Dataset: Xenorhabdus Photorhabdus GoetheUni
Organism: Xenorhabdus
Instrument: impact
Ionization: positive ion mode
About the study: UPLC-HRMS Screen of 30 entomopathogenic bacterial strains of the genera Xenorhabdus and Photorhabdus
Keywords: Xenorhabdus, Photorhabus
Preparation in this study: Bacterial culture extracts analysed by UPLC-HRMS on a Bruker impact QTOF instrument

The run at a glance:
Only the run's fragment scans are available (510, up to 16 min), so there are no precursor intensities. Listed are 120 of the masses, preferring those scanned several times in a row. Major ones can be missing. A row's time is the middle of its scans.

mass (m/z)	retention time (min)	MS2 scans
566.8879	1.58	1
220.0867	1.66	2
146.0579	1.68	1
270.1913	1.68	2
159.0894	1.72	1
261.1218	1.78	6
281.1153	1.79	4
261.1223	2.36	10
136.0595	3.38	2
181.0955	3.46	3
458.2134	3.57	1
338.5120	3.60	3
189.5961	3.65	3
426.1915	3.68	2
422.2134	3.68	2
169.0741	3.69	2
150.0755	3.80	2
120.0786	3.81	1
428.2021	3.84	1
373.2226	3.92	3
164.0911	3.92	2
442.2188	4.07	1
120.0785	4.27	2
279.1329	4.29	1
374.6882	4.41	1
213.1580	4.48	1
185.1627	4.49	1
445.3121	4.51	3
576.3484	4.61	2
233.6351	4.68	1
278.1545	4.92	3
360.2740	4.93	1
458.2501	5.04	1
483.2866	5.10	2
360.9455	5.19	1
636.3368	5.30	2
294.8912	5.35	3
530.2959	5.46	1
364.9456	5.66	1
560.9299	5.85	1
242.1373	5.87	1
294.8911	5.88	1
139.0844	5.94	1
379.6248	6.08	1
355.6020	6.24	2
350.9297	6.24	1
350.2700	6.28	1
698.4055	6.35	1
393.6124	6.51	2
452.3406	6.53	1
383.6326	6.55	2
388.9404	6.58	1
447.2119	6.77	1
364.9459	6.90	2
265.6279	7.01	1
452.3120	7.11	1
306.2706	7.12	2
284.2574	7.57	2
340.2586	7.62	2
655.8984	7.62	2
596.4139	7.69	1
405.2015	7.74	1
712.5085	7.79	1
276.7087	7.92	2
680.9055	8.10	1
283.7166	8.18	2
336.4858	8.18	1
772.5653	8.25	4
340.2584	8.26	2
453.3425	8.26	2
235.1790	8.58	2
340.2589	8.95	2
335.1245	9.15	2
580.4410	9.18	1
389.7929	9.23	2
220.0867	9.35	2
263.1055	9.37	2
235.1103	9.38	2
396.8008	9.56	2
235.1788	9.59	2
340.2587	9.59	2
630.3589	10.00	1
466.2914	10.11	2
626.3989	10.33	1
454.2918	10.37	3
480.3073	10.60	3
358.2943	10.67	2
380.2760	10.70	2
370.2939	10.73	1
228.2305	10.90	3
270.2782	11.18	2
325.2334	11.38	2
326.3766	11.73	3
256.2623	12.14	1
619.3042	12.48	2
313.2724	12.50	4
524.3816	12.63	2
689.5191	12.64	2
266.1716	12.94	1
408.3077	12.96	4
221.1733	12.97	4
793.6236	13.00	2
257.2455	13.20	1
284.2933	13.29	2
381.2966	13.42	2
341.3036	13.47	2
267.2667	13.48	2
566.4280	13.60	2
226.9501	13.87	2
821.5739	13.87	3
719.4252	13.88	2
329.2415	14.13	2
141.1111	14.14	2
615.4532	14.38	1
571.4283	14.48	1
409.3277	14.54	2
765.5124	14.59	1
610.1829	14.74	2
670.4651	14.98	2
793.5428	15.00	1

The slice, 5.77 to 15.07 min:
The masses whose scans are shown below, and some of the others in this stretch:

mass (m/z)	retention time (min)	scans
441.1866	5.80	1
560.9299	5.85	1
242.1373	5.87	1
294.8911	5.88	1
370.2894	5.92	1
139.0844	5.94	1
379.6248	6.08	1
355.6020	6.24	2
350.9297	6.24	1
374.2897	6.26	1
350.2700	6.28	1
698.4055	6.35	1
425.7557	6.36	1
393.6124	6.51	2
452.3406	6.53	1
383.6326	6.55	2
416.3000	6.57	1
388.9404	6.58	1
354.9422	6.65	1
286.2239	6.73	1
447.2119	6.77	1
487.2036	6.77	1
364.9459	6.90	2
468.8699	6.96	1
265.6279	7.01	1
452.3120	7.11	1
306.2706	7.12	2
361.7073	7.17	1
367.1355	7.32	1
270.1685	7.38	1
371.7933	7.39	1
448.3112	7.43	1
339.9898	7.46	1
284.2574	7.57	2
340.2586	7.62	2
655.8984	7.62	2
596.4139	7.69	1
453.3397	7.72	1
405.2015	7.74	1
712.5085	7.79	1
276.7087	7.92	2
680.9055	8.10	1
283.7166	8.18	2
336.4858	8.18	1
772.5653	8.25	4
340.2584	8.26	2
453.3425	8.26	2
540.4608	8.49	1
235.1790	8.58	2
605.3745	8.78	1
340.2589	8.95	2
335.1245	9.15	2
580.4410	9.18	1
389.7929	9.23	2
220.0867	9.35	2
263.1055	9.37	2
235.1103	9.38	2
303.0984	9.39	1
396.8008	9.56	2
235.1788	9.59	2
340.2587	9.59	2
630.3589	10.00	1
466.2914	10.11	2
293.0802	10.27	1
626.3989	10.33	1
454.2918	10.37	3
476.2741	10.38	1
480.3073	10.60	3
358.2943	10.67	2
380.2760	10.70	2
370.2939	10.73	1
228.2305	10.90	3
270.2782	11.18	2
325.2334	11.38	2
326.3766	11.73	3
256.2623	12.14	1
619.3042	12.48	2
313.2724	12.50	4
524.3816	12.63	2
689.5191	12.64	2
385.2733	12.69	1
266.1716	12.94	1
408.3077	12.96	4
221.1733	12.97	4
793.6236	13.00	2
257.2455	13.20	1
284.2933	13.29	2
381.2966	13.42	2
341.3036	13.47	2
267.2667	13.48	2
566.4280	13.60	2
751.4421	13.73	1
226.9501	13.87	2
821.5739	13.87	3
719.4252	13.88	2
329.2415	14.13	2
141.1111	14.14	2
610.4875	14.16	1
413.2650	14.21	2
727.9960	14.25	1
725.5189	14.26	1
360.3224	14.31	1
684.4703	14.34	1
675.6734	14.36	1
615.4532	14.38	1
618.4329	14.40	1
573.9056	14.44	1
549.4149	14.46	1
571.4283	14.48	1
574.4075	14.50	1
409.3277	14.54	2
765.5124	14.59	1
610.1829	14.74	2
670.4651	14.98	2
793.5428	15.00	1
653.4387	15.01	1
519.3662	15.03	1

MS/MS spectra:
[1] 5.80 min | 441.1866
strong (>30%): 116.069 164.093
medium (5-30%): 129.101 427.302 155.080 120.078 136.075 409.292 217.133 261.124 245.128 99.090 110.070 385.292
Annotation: Best ion formula, uncertain: C20H29N2O9+. This spectrum alone may not be enough to confirm it. Estimated probability 0.55.
Fragment ions:
99.090: C5H11N2+
116.069: C5H10NO2+
120.078: C8H10N+
136.075: C8H10NO+
155.080: C7H11N2O2+
217.133: C13H17N2O+

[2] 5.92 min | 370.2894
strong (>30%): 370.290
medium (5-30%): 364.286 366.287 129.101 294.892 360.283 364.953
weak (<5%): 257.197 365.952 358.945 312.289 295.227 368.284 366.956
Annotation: No annotation.

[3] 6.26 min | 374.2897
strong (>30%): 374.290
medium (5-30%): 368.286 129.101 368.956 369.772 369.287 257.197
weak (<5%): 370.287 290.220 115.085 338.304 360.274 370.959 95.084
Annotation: By mass alone: 115.085 C5H11N2O+.

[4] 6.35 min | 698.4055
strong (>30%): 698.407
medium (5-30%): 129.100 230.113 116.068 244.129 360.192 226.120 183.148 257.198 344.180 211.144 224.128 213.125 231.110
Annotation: By mass alone: 116.068 C5H10NO2+.

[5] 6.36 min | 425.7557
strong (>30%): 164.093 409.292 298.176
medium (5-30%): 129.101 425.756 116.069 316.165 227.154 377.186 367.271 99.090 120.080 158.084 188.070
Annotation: By mass alone: 116.069 C5H10NO2+, 99.090 C5H11N2+.

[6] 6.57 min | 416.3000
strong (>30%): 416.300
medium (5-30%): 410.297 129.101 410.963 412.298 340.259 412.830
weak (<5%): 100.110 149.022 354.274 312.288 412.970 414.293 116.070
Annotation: By mass alone: 116.070 C5H10NO2+, 100.110 C6H14N+.

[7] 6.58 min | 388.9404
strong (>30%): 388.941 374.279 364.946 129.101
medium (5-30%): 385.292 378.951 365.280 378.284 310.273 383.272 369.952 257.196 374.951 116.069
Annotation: By mass alone: 116.069 C5H10NO2+.

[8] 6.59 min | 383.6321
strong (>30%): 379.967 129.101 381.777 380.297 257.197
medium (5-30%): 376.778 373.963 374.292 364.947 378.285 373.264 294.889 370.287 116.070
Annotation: By mass alone: 116.070 C5H10NO2+.

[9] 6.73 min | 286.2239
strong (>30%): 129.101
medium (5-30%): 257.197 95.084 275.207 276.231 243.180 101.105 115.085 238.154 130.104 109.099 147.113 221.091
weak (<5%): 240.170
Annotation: By mass alone: 115.085 C5H11N2O+, 101.105 C5H13N2+.

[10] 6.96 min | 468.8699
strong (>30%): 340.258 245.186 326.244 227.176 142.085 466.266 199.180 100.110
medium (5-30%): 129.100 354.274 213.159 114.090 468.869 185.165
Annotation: By mass alone: 100.110 C6H14N+.

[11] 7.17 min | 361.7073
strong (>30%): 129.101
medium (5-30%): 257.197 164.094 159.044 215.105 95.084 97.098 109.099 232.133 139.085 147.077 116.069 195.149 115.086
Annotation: By mass alone: 116.069 C5H10NO2+, 115.086 C5H11N2O+, 97.098 C7H13+.

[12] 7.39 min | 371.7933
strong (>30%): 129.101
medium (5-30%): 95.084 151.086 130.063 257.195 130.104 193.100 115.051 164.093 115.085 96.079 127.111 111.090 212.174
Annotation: By mass alone: 115.085 C5H11N2O+.

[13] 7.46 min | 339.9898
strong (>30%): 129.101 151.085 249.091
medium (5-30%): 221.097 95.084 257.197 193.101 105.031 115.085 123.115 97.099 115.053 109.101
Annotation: By mass alone: 115.085 C5H11N2O+, 109.101 C8H13+, 97.099 C7H13+.

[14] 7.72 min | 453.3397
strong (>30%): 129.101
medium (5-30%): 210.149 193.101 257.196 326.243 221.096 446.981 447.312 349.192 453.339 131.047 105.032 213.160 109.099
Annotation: No confident match or formula.

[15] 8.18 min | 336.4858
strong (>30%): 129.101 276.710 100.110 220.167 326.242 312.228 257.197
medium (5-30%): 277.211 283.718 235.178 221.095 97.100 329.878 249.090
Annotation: By mass alone: 100.110 C6H14N+, 97.100 C7H13+.

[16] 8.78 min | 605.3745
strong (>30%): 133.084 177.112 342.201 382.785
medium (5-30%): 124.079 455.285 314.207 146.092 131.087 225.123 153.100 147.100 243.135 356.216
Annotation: Best ion formula, uncertain: C27H57O14+. Estimated probability 0.56.
Fragment ions:
133.084: C6H13O3+
147.100: C7H15O3+
177.112: C8H17O4+
225.123: C16H17O+
243.135: C16H19O2+
455.285: C21H43O10+
Candidates for C27H56O14 [M+H]+, with the chance of each:
COCCOCCOCCOCCOCCOCCOCCOCCOCCOCCOCCOCCOCCO: 39%
something else: 61%

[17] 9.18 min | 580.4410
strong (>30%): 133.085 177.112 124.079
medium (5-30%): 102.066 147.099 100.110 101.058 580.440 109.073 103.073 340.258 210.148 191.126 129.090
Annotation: By mass alone: 100.110 C6H14N+.

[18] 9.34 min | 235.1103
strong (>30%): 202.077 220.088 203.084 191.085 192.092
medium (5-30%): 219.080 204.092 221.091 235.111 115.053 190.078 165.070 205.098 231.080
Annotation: Ion formula C17H15O+; adduct and structure open. Estimated probability 1.00.
Fragment ions:
115.053: C9H7+
165.070: C13H9+
191.085: C15H11+
203.084: C16H11+
219.080: C16H11O+
235.111: C17H15O+ (precursor)

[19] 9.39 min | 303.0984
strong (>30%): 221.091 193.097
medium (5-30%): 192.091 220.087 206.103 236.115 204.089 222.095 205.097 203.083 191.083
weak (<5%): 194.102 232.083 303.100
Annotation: Ion formula C18H16NaO3+; adduct and structure open. This ion alone may not settle the call. Estimated probability 0.97.

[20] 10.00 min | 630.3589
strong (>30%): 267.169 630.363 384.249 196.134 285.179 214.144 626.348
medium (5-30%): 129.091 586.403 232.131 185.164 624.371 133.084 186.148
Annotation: Unassigned.

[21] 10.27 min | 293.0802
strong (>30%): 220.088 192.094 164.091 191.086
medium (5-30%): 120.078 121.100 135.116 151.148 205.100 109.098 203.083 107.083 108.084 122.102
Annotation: By mass alone: 135.116 C10H15+.

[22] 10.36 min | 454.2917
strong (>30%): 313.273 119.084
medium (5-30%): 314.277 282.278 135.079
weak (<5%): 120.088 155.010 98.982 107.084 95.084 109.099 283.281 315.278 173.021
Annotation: lysophosphatidylethanolamine; LPE 16:0; C21H44NO7P; [M+H]+.
Fragment ions:
98.982: H4O4P+
107.084: C8H11+
119.084: C9H11+
135.079: C9H11O+
282.278: C18H36NO+
313.273: C19H37O3+

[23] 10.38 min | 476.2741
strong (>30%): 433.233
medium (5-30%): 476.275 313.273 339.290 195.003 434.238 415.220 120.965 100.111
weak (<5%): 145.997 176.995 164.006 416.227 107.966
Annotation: Appears at about the same time as scan 22, and together they fit one molecule, C21H44NO7P, as [M+H]+ there and [M+Na]+ here. Tentative: LPE 16:0 (C21H44NO7P, [M+Na]+). (lysophosphatidylethanolamine).
Fragment ions:
164.006: C2H8NNaO4P+
313.273: C19H37O3+
415.220: C19H37NaO6P+
433.233: C19H39NaO7P+
476.275: C21H44NNaO7P+ (precursor)

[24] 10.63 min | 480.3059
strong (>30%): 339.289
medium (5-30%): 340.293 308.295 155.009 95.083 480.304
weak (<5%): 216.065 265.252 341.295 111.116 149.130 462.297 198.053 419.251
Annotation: [M+H]+ of LPE 18:1, C23H46NO7P (rule-based lipid annotation).
Fragment ions:
95.083: C7H11+
155.009: C3H8O5P+
308.295: C20H38NO+
339.289: C21H39O3+
480.304: C23H47NO7P+ (precursor)

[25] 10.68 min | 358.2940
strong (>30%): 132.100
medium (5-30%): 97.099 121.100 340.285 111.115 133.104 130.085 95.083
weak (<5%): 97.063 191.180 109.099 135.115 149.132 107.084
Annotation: Level 3: related to the [M+H]+ ion of 3-hydroxytetradecanoyl glycine, CCCCCCCCCCCC(O)CC(=O)NCC(=O)O, with +C4H8 (+56.0626 Da). So [M+H]+ of C20H39NO4. Likely change: C4H8 more (longer chain). The formula is firmer than the structure.
Fragment ions:
95.083: C7H11+
97.063: C6H9O+
97.099: C7H13+
107.084: C8H11+
109.099: C8H13+
111.115: C8H15+
121.100: C9H13+
130.085: C6H12NO2+
132.100: C6H14NO2+
135.115: C10H15+
149.132: C11H17+
191.180: C14H23+
340.285: C20H38NO3+

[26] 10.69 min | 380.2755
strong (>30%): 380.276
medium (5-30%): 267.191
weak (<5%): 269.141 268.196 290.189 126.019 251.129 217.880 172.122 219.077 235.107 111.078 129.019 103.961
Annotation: Appears at about the same time as scan 25, and together they fit one molecule, C20H39NO4, as [M+H]+ there and [M+Na]+ here. That would make the ion C20H39NNaO4+.

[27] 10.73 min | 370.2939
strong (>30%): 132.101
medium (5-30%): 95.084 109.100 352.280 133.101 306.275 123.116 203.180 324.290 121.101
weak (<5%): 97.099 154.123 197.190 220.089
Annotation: Best ion formula, uncertain: C21H40NO4+. Estimated probability 0.80. Class: Carboxylic acids and derivatives.
Fragment ions:
95.084: C7H11+
97.099: C7H13+
109.100: C8H13+
121.101: C9H13+
123.116: C9H15+
132.101: C6H14NO2+
133.101: C10H13+
197.190: C13H25O+
203.180: C15H23+
306.275: C20H36NO+
324.290: C20H38NO2+
352.280: C21H38NO3+

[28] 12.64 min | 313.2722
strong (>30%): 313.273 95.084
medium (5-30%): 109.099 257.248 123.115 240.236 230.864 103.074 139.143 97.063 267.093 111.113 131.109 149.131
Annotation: Ion formula C19H37O3+; adduct and structure open. Estimated probability 0.97.
Fragment ions:
95.084: C7H11+
97.063: C6H9O+
103.074: C5H11O2+
109.099: C8H13+
123.115: C9H15+
149.131: C11H17+
313.273: C19H37O3+ (precursor)

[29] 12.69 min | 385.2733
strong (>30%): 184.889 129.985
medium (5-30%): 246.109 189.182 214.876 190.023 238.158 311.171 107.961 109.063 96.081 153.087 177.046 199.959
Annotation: By mass alone: 96.081 C6H10N+.

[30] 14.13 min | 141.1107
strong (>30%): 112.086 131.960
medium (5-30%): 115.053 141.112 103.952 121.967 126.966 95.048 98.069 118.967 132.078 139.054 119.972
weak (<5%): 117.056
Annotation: Likely formula C6H12N4 ([M+H]+, ion C6H13N4+).

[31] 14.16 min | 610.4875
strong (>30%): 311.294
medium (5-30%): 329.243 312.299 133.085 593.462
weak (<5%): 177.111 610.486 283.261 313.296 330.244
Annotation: Tentatively CCCCCCCCCCCCCCCCCC(=O)OCCOCCOCCOCCOCCOCCOCCO or a related isomer (C32H64O9, [M+NH4]+). Estimated probability 0.56. Class: Fatty Acyls.
Fragment ions:
311.294: C20H39O2+
329.243: C22H33O2+
593.462: C32H65O9+
610.486: C32H68NO9+ (precursor)

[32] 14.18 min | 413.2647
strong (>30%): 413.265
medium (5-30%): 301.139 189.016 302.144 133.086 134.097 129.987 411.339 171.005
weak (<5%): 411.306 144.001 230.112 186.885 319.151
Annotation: Tentatively Diisooctyl phthalate, CC(C)CCCCCOC(=O)c1ccccc1C(=O)OCCCCCC(C)C or a related isomer (C24H38O4, [M+Na]+).

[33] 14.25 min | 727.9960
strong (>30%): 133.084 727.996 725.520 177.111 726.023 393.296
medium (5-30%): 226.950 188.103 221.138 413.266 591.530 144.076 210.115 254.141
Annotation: No annotation.

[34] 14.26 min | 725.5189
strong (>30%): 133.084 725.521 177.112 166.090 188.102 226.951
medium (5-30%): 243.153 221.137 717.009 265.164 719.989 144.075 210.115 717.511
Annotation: Unassigned.

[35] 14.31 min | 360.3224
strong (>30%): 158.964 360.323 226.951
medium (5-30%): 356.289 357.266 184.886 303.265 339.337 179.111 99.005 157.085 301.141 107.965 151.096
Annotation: Ion formula C22H43NNaO+; adduct and structure open. This ion alone may not settle the call. Much of the strong signal is not assigned to this ion.

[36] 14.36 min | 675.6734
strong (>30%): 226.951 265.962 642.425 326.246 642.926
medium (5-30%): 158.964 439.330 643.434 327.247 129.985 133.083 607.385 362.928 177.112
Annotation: Best ion formula, uncertain: C44H87N2O2+. This scan alone may not settle the call. Much of the strong signal is not assigned to this ion.

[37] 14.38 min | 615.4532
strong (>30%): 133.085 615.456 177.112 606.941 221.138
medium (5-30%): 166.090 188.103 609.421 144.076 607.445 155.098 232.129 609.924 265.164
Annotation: Unassigned.

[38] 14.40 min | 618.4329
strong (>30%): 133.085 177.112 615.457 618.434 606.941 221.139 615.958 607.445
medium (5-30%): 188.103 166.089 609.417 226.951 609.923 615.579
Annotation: Unassigned.

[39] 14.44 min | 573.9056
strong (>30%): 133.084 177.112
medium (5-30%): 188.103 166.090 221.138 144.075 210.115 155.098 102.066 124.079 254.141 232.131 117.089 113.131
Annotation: By mass alone: 113.131 C8H17+.

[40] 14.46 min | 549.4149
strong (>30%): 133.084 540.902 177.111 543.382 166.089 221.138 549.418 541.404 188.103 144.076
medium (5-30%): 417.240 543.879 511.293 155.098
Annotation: No annotation.

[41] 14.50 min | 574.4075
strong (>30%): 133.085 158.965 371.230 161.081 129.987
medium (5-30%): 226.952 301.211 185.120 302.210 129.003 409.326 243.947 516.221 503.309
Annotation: No annotation.

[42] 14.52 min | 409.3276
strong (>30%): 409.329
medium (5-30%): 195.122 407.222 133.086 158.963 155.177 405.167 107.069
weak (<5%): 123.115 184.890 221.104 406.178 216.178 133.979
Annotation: Best ion formula, uncertain: C23H46NaO4+. This ion alone may not settle the call.

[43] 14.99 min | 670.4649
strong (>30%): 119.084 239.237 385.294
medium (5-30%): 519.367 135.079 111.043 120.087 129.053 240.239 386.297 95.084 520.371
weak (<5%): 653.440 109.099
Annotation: Best ion formula, uncertain: C40H64NO7+. Estimated probability 0.70.
Fragment ions:
95.084: C7H11+
109.099: C8H13+
111.043: C6H7O2+
119.084: C9H11+
129.053: C6H9O3+
135.079: C9H11O+
239.237: C16H31O+
519.367: C31H51O6+
653.440: C40H61O7+

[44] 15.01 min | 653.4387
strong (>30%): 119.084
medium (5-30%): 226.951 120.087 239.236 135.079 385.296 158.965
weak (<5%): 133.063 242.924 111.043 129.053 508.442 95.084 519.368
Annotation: Best ion formula, uncertain: C40H61O7+. This ion alone may not settle the call. Estimated probability 0.76.
Fragment ions:
111.043: C6H7O2+
119.084: C9H11+
133.063: C9H9O+
135.079: C9H11O+
239.236: C16H31O+

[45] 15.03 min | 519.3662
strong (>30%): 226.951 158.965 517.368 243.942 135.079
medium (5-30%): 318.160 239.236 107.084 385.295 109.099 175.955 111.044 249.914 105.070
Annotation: Unassigned.

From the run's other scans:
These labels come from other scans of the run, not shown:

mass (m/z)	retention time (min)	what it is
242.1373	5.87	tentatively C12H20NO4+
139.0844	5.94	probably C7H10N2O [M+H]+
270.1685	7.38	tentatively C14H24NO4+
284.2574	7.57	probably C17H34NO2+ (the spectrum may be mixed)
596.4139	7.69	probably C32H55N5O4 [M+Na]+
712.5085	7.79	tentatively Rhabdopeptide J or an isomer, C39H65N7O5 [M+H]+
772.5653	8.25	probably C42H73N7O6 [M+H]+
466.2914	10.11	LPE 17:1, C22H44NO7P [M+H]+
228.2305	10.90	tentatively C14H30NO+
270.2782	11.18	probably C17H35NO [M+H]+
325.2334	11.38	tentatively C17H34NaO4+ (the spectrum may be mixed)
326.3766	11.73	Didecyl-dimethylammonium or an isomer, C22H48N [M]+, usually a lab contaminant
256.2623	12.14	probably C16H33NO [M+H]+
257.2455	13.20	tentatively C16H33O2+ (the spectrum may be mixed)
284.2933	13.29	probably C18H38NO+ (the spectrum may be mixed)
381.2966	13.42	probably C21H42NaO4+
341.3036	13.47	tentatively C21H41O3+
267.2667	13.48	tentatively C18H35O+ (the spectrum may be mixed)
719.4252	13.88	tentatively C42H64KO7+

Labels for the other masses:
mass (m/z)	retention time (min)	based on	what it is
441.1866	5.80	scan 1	tentatively C20H29N2O9+
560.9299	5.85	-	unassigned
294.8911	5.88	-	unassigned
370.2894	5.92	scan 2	unassigned
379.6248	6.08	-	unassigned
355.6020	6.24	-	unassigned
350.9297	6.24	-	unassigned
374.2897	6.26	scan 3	unassigned
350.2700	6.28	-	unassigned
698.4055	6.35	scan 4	unassigned
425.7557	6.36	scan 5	unassigned
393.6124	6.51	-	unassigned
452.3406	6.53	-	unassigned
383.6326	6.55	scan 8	unassigned
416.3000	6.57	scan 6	unassigned
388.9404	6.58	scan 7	unassigned
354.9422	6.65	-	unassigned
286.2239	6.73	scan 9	unassigned
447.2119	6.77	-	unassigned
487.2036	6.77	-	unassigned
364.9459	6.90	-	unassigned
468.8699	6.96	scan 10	unassigned
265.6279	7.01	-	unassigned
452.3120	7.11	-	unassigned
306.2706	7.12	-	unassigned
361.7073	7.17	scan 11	unassigned
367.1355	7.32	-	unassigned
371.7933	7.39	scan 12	unassigned
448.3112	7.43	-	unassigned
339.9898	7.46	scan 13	unassigned
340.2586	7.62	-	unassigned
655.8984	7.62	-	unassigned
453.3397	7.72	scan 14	unassigned
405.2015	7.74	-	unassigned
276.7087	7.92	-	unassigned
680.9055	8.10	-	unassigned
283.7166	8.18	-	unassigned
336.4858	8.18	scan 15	unassigned
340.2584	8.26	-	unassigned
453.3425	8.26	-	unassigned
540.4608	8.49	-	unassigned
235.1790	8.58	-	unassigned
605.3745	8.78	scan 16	tentatively C27H57O14+
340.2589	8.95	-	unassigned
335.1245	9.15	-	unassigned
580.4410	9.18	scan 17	unassigned
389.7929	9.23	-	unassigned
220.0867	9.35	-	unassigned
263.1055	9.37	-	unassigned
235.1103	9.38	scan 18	C17H15O+
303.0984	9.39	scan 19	probably C18H16NaO3+
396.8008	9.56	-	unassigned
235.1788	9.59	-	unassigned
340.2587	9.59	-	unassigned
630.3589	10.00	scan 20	unassigned
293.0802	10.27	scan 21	unassigned
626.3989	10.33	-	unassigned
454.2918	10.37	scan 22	LPE 16:0, C21H44NO7P [M+H]+
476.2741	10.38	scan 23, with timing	probably [M+Na]+ of the molecule that gives 454.2918 (LPE 16:0)
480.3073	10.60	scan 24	LPE 18:1, C23H46NO7P [M+H]+
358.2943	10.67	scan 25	probably C20H39NO4 [M+H]+
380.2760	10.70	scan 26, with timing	probably [M+Na]+ of the molecule that gives 358.2943 (C20H39NO4)
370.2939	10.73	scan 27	tentatively C21H40NO4+
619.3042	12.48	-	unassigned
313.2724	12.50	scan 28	C19H37O3+
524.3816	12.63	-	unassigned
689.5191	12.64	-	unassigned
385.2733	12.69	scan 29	unassigned
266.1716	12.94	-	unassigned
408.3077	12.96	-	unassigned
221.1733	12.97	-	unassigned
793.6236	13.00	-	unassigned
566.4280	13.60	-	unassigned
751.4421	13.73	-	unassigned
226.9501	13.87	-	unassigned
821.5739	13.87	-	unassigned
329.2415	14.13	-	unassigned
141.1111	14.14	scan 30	probably C6H12N4 [M+H]+
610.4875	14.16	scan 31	tentatively CCCCCCCCCCCCCCCCCC(=O)OCCOCCOCCOCCOCCOCCOCCO or an isomer, C32H64O9 [M+NH4]+, usually a lab contaminant
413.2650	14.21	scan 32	tentatively Diisooctyl phthalate or an isomer, C24H38O4 [M+Na]+, usually a lab contaminant
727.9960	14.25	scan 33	unassigned
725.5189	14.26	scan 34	unassigned
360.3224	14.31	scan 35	probably C22H43NNaO+ (the spectrum may be mixed)
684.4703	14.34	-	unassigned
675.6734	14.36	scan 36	tentatively C44H87N2O2+ (the spectrum may be mixed)
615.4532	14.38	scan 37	unassigned
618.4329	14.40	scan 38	unassigned
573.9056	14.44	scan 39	unassigned
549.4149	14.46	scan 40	unassigned
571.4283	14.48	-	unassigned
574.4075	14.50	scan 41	unassigned
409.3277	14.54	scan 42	tentatively C23H46NaO4+
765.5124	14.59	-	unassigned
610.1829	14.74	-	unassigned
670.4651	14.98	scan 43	tentatively C40H64NO7+
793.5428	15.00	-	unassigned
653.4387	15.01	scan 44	tentatively C40H61O7+
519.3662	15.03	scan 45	unassigned

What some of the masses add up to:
- At 10.37 min, 2 masses probably come from one molecule, LPE 16:0 (C21H44NO7P): 454.2918 [M+H]+ and 476.2741 [M+Na]+.
- At 10.67 min, 2 masses probably come from one molecule, C20H39NO4: 358.2943 [M+H]+ and 380.2760 [M+Na]+.